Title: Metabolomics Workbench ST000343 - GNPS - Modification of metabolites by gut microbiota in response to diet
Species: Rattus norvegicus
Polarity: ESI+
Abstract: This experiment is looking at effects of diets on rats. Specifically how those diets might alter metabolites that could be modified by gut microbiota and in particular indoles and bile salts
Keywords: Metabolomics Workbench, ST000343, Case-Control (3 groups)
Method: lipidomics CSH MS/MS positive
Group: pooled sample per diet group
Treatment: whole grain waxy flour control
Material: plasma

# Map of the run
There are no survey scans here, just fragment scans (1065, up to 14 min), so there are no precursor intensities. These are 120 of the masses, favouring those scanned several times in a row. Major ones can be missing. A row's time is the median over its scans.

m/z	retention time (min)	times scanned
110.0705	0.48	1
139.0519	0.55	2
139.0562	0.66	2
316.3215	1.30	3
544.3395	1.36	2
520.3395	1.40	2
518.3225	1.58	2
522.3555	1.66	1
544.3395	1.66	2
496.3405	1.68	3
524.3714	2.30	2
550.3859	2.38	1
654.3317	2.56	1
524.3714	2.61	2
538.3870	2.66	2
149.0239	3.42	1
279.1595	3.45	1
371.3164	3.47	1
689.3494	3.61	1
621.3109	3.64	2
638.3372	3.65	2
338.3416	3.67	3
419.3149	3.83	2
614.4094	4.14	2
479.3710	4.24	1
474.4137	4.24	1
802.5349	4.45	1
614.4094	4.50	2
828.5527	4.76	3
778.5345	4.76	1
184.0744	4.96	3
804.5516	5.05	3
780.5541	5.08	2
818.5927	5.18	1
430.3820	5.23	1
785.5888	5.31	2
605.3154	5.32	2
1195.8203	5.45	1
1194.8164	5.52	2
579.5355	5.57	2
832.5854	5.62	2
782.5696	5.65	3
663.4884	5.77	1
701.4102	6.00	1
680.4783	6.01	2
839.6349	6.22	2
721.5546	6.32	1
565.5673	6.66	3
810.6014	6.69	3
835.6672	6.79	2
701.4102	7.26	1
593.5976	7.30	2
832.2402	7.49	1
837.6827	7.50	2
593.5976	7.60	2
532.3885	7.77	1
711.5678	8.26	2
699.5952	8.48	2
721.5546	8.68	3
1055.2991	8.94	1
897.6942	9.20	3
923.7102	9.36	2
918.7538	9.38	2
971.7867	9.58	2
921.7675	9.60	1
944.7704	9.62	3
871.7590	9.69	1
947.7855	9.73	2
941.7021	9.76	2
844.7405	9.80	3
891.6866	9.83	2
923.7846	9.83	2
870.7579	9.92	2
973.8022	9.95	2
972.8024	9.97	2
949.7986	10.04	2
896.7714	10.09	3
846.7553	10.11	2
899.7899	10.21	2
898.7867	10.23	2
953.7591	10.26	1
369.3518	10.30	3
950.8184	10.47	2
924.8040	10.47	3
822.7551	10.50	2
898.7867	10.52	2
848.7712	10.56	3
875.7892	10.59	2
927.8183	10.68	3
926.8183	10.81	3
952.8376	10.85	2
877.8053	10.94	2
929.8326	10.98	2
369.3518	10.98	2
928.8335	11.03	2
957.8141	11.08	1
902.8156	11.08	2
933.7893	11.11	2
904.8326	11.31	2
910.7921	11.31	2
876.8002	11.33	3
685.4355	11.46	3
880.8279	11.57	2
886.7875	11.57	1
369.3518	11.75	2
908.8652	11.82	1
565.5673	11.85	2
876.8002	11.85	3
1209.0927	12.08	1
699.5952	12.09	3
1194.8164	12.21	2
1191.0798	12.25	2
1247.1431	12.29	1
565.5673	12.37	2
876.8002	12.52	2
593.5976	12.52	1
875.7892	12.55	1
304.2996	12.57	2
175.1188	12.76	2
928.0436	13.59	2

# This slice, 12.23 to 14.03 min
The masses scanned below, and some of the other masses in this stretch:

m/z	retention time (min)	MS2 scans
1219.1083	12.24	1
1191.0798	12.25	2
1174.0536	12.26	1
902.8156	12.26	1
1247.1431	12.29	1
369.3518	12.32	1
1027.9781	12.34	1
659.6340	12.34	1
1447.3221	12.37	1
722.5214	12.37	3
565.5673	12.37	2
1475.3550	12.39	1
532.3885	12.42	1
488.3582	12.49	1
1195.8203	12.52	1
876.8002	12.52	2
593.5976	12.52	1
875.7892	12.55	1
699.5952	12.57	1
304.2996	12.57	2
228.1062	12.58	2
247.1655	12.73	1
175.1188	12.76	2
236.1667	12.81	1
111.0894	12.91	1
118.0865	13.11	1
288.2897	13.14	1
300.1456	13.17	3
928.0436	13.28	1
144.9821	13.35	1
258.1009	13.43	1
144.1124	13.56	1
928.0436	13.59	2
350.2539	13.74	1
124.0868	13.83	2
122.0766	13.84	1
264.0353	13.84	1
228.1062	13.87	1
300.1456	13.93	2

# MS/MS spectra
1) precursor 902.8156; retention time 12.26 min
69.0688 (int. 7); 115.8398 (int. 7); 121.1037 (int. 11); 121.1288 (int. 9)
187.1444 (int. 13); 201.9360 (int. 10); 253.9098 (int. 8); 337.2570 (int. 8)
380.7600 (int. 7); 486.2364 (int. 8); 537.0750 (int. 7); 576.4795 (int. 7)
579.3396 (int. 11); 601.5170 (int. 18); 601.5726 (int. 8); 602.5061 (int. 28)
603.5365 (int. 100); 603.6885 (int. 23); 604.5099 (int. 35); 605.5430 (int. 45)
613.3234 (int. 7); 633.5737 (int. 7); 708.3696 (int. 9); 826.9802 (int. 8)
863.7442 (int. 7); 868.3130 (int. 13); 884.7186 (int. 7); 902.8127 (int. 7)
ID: Level 3: TG 54:3 | C57H104O6 | [M+NH4]+.

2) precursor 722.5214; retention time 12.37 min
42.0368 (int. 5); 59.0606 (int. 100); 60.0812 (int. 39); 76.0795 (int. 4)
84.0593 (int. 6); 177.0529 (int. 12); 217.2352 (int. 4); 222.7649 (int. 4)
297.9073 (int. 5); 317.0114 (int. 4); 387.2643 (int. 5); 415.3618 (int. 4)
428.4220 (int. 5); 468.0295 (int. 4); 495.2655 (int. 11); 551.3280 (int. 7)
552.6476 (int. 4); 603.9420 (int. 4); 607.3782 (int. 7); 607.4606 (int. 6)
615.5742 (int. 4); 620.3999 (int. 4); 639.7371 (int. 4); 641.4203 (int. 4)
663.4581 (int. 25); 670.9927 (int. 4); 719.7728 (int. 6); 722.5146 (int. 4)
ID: No formula scored well. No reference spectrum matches.

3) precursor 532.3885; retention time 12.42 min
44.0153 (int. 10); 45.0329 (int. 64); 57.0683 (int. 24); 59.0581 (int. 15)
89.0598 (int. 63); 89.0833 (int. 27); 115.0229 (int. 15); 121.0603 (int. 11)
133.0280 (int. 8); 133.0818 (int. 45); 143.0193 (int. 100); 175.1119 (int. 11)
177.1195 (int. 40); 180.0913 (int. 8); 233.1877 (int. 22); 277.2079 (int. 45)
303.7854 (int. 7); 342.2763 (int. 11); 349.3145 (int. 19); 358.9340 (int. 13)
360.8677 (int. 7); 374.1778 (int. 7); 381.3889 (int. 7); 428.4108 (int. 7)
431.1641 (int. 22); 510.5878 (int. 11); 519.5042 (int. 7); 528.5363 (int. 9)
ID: No formula scored well. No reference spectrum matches.

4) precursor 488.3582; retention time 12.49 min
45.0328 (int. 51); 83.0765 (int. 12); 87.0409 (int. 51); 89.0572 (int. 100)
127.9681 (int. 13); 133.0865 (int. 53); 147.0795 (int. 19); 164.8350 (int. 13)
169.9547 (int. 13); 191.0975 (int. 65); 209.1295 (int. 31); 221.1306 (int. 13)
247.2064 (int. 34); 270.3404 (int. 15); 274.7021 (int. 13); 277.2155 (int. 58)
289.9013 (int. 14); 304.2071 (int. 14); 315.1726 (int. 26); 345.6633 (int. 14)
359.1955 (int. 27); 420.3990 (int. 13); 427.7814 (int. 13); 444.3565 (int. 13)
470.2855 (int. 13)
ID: Peaks explained: 147.0795 C10H11O+, 45.0328 C2H5O+. Ion formula probably C26H50NO7+. Much of the strong signal is not assigned to this ion.

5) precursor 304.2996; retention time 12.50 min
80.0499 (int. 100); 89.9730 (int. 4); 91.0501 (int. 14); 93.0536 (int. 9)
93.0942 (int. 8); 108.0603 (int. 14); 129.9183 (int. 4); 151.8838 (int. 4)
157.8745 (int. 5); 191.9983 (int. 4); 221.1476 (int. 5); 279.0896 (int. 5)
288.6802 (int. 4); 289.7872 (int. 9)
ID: Composition C21H38N+; not identified further. Confidence 0.94. Likely class: Pyridines and derivatives.

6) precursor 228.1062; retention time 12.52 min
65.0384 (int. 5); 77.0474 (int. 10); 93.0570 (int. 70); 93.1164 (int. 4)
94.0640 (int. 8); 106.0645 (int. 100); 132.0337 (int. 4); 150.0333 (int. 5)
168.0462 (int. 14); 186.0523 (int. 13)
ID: Likely formula C11H17NO2S ([M+H]+, ion C11H18NO2S+). Confidence 0.73.
Candidates for C11H17NO2S [M+H]+, with the chance of each: N-(2-propan-2-ylsulfonylethyl)aniline, CC(C)S(=O)(=O)CCNc1ccccc1: 0.13; other: 0.87

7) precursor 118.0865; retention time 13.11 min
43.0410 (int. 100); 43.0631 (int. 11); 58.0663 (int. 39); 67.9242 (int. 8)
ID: Composition C5H12NO2+; not identified further. Confidence 0.96.

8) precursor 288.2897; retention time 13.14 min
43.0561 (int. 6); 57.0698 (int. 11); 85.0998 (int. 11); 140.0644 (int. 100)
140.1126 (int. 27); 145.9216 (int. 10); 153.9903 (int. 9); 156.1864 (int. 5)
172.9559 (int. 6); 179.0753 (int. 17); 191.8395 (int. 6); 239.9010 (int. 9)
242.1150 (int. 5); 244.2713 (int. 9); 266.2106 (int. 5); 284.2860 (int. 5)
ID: Ion formula probably C17H38NO2+. Much of the strong signal is not assigned to this ion.

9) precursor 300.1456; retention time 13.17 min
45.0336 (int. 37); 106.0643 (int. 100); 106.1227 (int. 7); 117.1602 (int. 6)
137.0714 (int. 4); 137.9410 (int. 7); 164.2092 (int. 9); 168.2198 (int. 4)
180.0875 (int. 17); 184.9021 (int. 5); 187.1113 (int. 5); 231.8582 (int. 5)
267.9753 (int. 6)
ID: Candidate ion formulas, none certain: C14H22NO6+ 0.09. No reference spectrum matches.

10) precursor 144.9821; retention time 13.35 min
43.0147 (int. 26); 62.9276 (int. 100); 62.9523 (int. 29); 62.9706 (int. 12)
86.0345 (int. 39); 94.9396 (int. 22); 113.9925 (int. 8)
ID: Reads as inorganic or metal-containing ion. Confidence 0.65.

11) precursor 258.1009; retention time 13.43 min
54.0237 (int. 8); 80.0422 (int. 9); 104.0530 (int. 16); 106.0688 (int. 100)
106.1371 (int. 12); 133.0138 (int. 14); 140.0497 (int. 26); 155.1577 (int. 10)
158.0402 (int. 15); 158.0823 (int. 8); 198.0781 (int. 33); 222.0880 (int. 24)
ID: Precursor loses C2H4O2 to 198.0781. Candidate ion formulas, none certain: C8H20NO6S+ 0.14. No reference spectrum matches.

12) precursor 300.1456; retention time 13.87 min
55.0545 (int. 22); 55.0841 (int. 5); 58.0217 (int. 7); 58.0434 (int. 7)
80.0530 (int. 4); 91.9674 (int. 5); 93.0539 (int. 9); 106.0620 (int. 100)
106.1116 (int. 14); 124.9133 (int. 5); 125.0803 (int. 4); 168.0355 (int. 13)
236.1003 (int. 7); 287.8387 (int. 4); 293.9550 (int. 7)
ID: Ion formula probably C15H18N5O2+. A better scan would help confirm this.

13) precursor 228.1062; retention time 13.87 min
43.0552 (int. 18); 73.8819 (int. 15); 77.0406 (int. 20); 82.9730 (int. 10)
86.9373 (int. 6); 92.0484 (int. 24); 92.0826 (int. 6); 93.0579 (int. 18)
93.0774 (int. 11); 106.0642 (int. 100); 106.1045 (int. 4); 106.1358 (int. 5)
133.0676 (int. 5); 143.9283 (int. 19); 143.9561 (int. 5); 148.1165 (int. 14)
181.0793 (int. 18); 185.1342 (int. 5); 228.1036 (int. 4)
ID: Likely formula C11H17NO2S ([M+H]+, ion C11H18NO2S+). A better scan would help confirm this. Confidence 0.70.
Candidates for C11H17NO2S [M+H]+, with the chance of each: N-(2-propan-2-ylsulfonylethyl)aniline, CC(C)S(=O)(=O)CCNc1ccccc1: 0.11; other: 0.89

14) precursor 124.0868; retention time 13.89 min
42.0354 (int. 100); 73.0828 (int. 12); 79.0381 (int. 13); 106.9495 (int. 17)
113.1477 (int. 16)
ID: Ion formula probably C6H10N3+. Much of the strong signal is not assigned to this ion.

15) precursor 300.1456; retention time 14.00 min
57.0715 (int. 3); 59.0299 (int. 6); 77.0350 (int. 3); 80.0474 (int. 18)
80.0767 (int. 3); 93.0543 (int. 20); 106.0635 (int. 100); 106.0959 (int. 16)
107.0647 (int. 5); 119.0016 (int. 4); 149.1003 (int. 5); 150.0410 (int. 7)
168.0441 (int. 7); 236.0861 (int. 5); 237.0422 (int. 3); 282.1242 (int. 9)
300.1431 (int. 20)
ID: Ion formula probably C15H18N5O2+. A better scan would help confirm this. Much of the strong signal is not assigned to this ion.

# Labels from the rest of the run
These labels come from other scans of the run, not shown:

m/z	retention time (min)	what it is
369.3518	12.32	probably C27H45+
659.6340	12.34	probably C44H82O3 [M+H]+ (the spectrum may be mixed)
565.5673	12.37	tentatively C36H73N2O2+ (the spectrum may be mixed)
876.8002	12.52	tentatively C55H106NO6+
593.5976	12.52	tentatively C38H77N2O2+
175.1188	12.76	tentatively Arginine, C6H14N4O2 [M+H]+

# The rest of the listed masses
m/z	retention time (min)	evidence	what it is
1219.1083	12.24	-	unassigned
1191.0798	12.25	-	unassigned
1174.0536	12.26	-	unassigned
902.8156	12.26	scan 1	TG 54:3, C57H104O6 [M+NH4]+
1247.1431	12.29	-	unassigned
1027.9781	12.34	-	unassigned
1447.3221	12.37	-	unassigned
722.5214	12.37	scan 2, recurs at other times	unassigned (perhaps background, or a peak's tail)
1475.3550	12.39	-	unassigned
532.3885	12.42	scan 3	unassigned
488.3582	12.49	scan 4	tentatively C26H50NO7+ (the spectrum may be mixed)
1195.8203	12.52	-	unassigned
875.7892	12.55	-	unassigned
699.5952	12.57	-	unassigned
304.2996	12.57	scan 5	C21H38N+
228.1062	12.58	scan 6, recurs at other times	probably C11H17NO2S [M+H]+ (perhaps background, or a peak's tail)
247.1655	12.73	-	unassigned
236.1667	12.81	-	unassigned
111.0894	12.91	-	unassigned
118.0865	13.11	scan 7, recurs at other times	C5H12NO2+ (perhaps background, or a peak's tail)
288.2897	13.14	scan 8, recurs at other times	tentatively C17H38NO2+ (the spectrum may be mixed) (perhaps background, or a peak's tail)
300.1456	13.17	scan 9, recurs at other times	unassigned (perhaps background, or a peak's tail)
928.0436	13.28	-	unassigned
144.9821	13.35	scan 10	probably an inorganic or metal-containing ion
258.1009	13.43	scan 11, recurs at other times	unassigned (perhaps background, or a peak's tail)
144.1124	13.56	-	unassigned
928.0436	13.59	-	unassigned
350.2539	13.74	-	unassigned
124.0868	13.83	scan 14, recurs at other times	tentatively C6H10N3+ (the spectrum may be mixed) (perhaps background, or a peak's tail)
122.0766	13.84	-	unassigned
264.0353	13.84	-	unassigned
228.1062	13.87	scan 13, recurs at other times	probably C11H17NO2S [M+H]+ (perhaps background, or a peak's tail)
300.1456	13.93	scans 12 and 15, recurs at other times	tentatively C15H18N5O2+ (perhaps background, or a peak's tail)